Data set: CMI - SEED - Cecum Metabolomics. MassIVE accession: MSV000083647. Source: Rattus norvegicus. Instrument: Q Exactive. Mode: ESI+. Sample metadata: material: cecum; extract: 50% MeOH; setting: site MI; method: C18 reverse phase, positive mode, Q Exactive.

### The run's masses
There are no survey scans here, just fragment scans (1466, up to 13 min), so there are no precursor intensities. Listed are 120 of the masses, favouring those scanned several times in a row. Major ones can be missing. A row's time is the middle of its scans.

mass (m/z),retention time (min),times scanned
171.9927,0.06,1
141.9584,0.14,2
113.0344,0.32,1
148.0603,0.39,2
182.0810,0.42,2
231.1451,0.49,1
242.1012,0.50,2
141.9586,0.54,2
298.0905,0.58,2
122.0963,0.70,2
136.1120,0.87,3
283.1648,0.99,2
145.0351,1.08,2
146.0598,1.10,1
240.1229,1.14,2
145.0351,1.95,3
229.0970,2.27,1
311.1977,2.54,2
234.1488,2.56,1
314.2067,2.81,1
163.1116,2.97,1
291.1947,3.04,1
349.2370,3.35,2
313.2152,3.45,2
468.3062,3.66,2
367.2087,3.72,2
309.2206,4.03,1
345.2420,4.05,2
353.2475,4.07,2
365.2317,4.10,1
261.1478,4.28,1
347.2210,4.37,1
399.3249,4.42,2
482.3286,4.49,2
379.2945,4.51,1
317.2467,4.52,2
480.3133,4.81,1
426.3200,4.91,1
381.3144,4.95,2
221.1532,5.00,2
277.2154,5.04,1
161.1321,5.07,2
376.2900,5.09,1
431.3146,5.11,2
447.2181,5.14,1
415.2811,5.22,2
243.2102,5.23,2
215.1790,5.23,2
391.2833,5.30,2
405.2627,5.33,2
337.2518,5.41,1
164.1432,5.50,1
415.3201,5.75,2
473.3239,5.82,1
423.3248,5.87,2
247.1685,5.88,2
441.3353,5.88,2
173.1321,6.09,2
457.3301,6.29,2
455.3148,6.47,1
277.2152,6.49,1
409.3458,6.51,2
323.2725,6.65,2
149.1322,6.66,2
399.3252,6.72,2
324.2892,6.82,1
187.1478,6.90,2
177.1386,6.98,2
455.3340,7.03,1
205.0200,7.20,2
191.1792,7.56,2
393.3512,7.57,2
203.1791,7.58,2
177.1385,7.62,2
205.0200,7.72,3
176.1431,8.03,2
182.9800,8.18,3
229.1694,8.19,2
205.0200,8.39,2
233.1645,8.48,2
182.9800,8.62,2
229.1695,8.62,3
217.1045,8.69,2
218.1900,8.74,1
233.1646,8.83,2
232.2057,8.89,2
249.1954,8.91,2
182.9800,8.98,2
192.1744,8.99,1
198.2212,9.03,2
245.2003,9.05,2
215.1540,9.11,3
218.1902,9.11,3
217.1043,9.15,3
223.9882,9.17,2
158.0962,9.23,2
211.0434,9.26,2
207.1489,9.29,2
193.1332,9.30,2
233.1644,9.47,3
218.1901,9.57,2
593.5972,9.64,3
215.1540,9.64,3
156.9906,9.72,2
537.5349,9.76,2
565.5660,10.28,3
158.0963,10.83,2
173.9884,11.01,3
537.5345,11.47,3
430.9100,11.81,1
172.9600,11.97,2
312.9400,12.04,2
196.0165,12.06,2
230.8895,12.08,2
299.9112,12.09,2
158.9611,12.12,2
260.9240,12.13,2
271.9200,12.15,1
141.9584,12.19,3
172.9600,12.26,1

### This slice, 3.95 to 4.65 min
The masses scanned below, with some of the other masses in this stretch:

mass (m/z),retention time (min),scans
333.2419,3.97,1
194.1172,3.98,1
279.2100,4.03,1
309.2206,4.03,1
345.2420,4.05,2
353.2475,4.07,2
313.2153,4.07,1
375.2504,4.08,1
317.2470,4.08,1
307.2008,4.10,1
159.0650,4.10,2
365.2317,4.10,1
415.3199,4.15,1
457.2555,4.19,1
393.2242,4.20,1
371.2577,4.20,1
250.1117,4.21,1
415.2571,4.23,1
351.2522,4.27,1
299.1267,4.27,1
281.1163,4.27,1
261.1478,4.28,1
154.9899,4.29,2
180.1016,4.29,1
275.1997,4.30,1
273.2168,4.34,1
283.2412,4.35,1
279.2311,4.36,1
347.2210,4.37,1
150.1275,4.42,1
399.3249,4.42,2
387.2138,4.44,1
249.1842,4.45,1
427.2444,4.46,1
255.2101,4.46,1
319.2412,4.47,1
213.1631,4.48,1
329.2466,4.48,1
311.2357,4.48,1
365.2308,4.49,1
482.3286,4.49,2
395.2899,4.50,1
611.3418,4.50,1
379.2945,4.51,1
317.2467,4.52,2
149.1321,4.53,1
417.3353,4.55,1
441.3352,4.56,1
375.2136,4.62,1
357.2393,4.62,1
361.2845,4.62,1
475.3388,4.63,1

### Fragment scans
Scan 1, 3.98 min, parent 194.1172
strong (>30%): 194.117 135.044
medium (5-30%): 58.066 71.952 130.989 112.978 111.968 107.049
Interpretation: Ion C11H16NO2+, likely [M]+ of C11H16NO2; structure open. Estimated probability 0.81.
Peak assignments: 58.066 C3H8N+ loss of C8H8O2; 107.049 C7H7O+ loss of C4H9NO; 135.044 C8H7O2+ loss of C3H9N; 194.117 C11H16NO2+ (precursor)
Structure candidates for C11H16NO2 [M]+, most likely first: (4-carboxyphenyl)methyl-trimethylazanium, C[N+](C)(C)Cc1ccc(C(=O)O)cc1 48%; (3-carboxyphenyl)methyl-trimethylazanium, C[N+](C)(C)Cc1cccc(C(=O)O)c1 3%; not listed 49%

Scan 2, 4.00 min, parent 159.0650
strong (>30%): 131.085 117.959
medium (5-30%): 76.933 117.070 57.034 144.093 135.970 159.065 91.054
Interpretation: Tentative composition C7H11O4+. This scan alone may not settle the call.

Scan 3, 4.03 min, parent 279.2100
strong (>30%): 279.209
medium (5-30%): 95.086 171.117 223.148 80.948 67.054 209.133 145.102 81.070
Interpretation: Tentative composition C21H27+. This ion alone may not settle the call. Estimated probability 0.78.
Peak assignments: 67.054 C5H7+; 81.070 C6H9+ loss of C15H18; 95.086 C7H11+ loss of C14H16; 145.102 C11H13+ loss of C10H14; 171.117 C13H15+ loss of C8H12; 209.133 C16H17+ loss of C5H10; 223.148 C17H19+ loss of C4H8; 279.209 C21H27+ (precursor)

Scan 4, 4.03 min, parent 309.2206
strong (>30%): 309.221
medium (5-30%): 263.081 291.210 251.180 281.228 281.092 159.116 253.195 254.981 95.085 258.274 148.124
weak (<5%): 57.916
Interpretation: Tentative composition C22H29O+. This scan alone may not settle the call.

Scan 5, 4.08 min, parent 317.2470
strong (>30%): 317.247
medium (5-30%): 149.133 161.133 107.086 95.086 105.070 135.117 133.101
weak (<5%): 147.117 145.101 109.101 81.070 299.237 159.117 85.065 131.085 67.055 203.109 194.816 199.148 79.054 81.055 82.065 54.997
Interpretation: Ion C21H33O2+, likely [M+H]+ of C21H32O2; structure open. Estimated probability 0.89.
Peak assignments: 67.055 C5H7+; 79.054 C6H7+; 81.070 C6H9+; 85.065 C5H9O+; 95.086 C7H11+; 105.070 C8H9+; 107.086 C8H11+; 109.101 C8H13+; 131.085 C10H11+ loss of C11H22O2; 133.101 C10H13+ loss of C11H20O2; 135.117 C10H15+ loss of C11H18O2; 145.101 C11H13+ loss of C10H20O2; 147.117 C11H15+ loss of C10H18O2; 149.133 C11H17+ loss of C10H16O2; 159.117 C12H15+ loss of C9H18O2; 161.133 C12H17+ loss of C9H16O2; 199.148 C15H19+ loss of C6H14O2; 299.237 C21H31O+ loss of H2O; 317.247 C21H33O2+ (precursor)

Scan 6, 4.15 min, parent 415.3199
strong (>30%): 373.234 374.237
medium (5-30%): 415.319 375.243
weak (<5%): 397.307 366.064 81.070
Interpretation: Ion formula C27H43O3+; adduct and structure open. This scan alone may not settle the call. Much of the strong signal is not assigned to this ion.

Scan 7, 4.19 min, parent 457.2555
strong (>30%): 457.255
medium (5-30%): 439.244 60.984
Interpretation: Ion formula C25H38NaO6+; adduct and structure open. This scan alone may not settle the call. Estimated probability 0.93.
Peak assignments: 439.244 C25H36NaO5+ loss of H2O; 457.255 C25H38NaO6+ (precursor)

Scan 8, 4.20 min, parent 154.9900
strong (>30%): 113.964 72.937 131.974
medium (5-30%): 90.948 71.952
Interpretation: Reads as inorganic or metal-containing ion. Estimated probability 0.80.

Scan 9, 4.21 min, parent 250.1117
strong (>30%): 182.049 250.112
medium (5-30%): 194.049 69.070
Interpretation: Tentatively N-(3-methylbut-2-enyl)-2-methylsulfanyl-7H-purin-6-amine, CSc1nc(NCC=C(C)C)c2[nH]cnc2n1 (C11H15N5S, [M+H]+). Estimated probability 0.62.
Peak assignments: 69.070 C5H9+ loss of C6H7N5S; 182.049 C6H8N5S+ loss of C5H8; 194.049 C7H8N5S+ loss of C4H8; 250.112 C11H16N5S+ (precursor)
Structure candidates for C11H15N5S [M+H]+, most likely first: N-(3-methylbut-2-enyl)-2-methylsulfanyl-7H-purin-6-amine, CSc1nc(NCC=C(C)C)c2[nH]cnc2n1 62%; not listed 38%

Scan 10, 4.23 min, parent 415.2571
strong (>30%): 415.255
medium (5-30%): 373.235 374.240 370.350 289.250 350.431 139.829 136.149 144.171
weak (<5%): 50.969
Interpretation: Tentative composition C22H36N2NaO4+. This ion alone may not settle the call.

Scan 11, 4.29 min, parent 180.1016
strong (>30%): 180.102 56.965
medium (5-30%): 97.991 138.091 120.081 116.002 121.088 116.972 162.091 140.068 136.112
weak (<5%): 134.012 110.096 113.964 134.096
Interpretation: Ion formula C10H14NO2+; adduct and structure open.

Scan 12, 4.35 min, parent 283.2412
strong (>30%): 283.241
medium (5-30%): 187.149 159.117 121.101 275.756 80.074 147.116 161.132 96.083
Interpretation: Ion formula C21H31+; adduct and structure open. This scan alone may not settle the call.

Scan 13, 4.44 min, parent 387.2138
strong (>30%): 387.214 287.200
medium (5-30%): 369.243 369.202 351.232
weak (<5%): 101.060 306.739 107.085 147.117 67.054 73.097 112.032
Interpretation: Ion C21H32NaO5+, likely [M+Na]+ of C21H32O5; structure open.

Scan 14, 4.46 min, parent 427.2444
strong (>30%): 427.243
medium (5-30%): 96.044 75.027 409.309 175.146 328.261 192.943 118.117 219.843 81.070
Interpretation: Ion formula C24H36NaO5+; adduct and structure open. This ion alone may not settle the call.

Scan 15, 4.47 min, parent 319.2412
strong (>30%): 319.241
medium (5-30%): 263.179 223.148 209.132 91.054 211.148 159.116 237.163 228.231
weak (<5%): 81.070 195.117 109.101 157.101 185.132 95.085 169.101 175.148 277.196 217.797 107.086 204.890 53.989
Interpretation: Tentative composition C24H31+. Estimated probability 0.77.
Peak assignments: 81.070 C6H9+; 91.054 C7H7+; 95.085 C7H11+; 107.086 C8H11+; 109.101 C8H13+; 157.101 C12H13+ loss of C12H18; 159.116 C12H15+ loss of C12H16; 169.101 C13H13+ loss of C11H18; 175.148 C13H19+ loss of C11H12; 185.132 C14H17+ loss of C10H14; 195.117 C15H15+ loss of C9H16; 209.132 C16H17+ loss of C8H14; 211.148 C16H19+ loss of C8H12; 223.148 C17H19+ loss of C7H12; 237.163 C18H21+ loss of C6H10; 263.179 C20H23+ loss of C4H8; 319.241 C24H31+ (precursor)

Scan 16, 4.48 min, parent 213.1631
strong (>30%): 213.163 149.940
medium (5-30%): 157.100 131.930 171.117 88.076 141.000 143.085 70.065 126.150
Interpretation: Neutral losses: C3H6 to 171.117, C4H8 to 157.100. By mass alone: 171.117 C13H15+, 157.100 C12H13+, 143.085 C11H11+.

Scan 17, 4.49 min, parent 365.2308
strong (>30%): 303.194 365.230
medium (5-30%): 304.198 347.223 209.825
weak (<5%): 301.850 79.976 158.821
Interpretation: Elutes with scan 13, and together they fit one molecule, C21H32O5, as [M+Na]+ there and [M+H]+ here. Without that clue: Ranked ion formulas (unconfirmed): C21H33O5+, score 0.83. Top candidate: [M+H]+ of C21H32O5.

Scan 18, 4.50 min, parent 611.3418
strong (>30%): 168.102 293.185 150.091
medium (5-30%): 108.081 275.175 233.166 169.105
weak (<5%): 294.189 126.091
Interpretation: Tentative composition C33H47N4O7+. This scan alone may not settle the call. Estimated probability 0.82.
Peak assignments: 108.081 C7H10N+; 126.091 C7H12NO+; 150.091 C9H12NO+; 168.102 C9H14NO2+; 275.175 C16H23N2O2+; 293.185 C16H25N2O3+

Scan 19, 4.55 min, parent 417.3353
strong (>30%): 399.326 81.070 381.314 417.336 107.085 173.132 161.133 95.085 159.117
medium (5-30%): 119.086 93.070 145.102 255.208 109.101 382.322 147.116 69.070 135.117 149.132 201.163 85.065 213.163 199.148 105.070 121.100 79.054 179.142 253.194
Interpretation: Ion formula C27H45O3+; adduct and structure open. Estimated probability 1.00.
Peak assignments: 69.070 C5H9+; 79.054 C6H7+; 81.070 C6H9+; 85.065 C5H9O+; 93.070 C7H9+; 95.085 C7H11+; 105.070 C8H9+; 107.085 C8H11+; 109.101 C8H13+; 119.086 C9H11+; 121.100 C9H13+; 135.117 C10H15+; 145.102 C11H13+; 147.116 C11H15+; 149.132 C11H17+; 159.117 C12H15+; 161.133 C12H17+; 173.132 C13H17+; 179.142 C12H19O+; 199.148 C15H19+; 201.163 C15H21+; 213.163 C16H21+; 381.314 C27H41O+ loss of 2 H2O; 382.322 C27H42O+•; 399.326 C27H43O2+ loss of H2O; 417.336 C27H45O3+ (precursor)

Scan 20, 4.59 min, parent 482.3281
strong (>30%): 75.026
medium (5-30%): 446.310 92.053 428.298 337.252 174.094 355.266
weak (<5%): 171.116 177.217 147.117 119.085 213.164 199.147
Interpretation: [M+H]+ of C27H47NO4S; a weak lead is CSCCNC(=O)CCC(C)C1CCC2C3C(O)C(O)C4CC(O)CCC4(C)C3CCC12C or something close to it. Estimated probability 0.51.
Peak assignments: 75.026 C3H7S+; 92.053 C3H10NS+; 119.085 C9H11+; 147.117 C11H15+; 171.116 C13H15+; 174.094 C8H16NOS+; 199.147 C15H19+; 213.164 C16H21+; 337.252 C24H33O+; 355.266 C21H39O2S+ loss of C6H9NO2; 428.298 C27H42NOS+ loss of 3 H2O; 446.310 C27H44NO2S+ loss of 2 H2O
Structure candidates for C27H47NO4S [M+H]+, most likely first: CSCCNC(=O)CCC(C)C1CCC2C3C(O)C(O)C4CC(O)CCC4(C)C3CCC12C 41%; CSCCNC(=O)CCC(C)C1CCC2C3C(O)CC4CC(O)CCC4(C)C3CC(O)C12C 23%; not listed 36%

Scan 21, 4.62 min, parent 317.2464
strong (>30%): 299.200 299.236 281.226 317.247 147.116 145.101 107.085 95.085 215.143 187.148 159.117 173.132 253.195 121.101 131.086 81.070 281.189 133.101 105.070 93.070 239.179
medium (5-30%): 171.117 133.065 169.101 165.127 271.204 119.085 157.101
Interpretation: Ion C21H33O2+, likely [M+H]+ of C21H32O2; structure open. Estimated probability 0.75. Likely class: Steroids and steroid derivatives.
Peak assignments: 81.070 C6H9+; 93.070 C7H9+; 95.085 C7H11+; 105.070 C8H9+; 107.085 C8H11+; 119.085 C9H11+ loss of C12H22O2; 121.101 C9H13+ loss of C12H20O2; 131.086 C10H11+ loss of C11H22O2; 133.065 C9H9O+ loss of C12H24O; 133.101 C10H13+ loss of C11H20O2; 145.101 C11H13+ loss of C10H20O2; 147.116 C11H15+ loss of C10H18O2; 157.101 C12H13+ loss of C9H20O2; 159.117 C12H15+ loss of C9H18O2; 165.127 C11H17O+ loss of C10H16O; 169.101 C13H13+; 171.117 C13H15+ loss of C8H18O2; 173.132 C13H17+ loss of C8H16O2; 187.148 C14H19+ loss of C7H14O2; 215.143 C15H19O+ loss of C6H14O; 239.179 C18H23+; 253.195 C19H25+; 271.204 C19H27O+ loss of C2H6O; 281.226 C21H29+ loss of 2 H2O; 299.236 C21H31O+ loss of H2O; 317.247 C21H33O2+ (precursor)
Structure candidates for C21H32O2 [M+H]+, most likely first: 5beta-pregnan-3,20-dione, CC(=O)C1CCC2C3CCC4CC(=O)CCC4(C)C3CCC12C 10%; C#CC1CC(O)CC2CCC3C4CCC(O)C4(C)CCC3C12C 4%; C=CCC12CCC(O)CC1=CCC1C2CCC2(C)C(O)CCC12 3%; pregn-20-yne-3,17-diol, (3alpha,5beta,17alpha)-, C#CC1(O)CCC2C3CCC4CC(O)CCC4(C)C3CCC21C 3%; not listed 80%

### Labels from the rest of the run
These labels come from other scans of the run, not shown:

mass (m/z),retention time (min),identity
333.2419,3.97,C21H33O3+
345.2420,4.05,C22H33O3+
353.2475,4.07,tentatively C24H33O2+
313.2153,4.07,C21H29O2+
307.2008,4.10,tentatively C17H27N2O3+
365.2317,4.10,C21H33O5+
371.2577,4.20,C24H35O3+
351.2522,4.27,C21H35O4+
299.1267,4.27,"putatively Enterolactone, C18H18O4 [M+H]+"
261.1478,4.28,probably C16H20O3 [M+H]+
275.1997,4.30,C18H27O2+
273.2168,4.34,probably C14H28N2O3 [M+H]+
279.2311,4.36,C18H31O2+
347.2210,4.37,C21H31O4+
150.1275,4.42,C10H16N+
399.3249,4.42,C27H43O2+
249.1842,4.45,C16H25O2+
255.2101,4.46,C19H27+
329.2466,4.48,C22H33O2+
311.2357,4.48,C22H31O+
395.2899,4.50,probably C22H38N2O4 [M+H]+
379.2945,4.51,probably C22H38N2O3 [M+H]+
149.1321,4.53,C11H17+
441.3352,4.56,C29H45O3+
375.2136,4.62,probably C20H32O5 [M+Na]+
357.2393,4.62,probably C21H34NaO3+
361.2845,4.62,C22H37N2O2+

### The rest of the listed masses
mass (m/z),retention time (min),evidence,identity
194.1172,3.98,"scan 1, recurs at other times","probably C11H16NO2 [M]+ (perhaps background, or a peak's tail)"
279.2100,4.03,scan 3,tentatively C21H27+
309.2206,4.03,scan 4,tentatively C22H29O+
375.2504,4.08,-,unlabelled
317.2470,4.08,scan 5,probably C21H32O2 [M+H]+
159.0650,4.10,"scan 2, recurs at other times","tentatively C7H11O4+ (perhaps background, or a peak's tail)"
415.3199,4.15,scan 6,probably C27H43O3+ (the spectrum may be mixed)
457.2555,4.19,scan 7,probably C25H38NaO6+
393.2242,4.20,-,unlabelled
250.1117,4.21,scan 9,"tentatively N-(3-methylbut-2-enyl)-2-methylsulfanyl-7H-purin-6-amine, C11H15N5S [M+H]+"
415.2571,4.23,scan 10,tentatively C22H36N2NaO4+
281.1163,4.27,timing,probably [M+H-H2O]+ of the molecule that gives 299.1267 (putatively Enterolactone)
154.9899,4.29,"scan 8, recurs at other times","probably an inorganic or metal-containing ion (perhaps background, or a peak's tail)"
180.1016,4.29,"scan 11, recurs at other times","probably C10H14NO2+ (perhaps background, or a peak's tail)"
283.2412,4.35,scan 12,probably C21H31+
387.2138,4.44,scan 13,probably C21H32O5 [M+Na]+
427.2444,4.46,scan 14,probably C24H36NaO5+
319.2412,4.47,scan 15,tentatively C24H31+
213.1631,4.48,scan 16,unlabelled
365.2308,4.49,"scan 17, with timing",probably [M+H]+ of the molecule that gives 387.2138 (C21H32O5)
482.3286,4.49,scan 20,"tentatively CSCCNC(=O)CCC(C)C1CCC2C3C(O)C(O)C4CC(O)CCC4(C)C3CCC12C or an isomer, C27H47NO4S [M+H]+"
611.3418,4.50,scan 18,tentatively C33H47N4O7+
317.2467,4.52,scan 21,probably C21H32O2 [M+H]+
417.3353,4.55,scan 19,C27H45O3+
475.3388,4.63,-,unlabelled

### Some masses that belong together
- At 4.27 min, 2 masses probably come from one molecule, putatively Enterolactone (C18H18O4): 299.1267 [M+H]+ and 281.1163 [M+H-H2O]+.
- At 4.44 min, 2 masses probably come from one molecule, C21H32O5: 387.2138 [M+Na]+ and 365.2308 [M+H]+.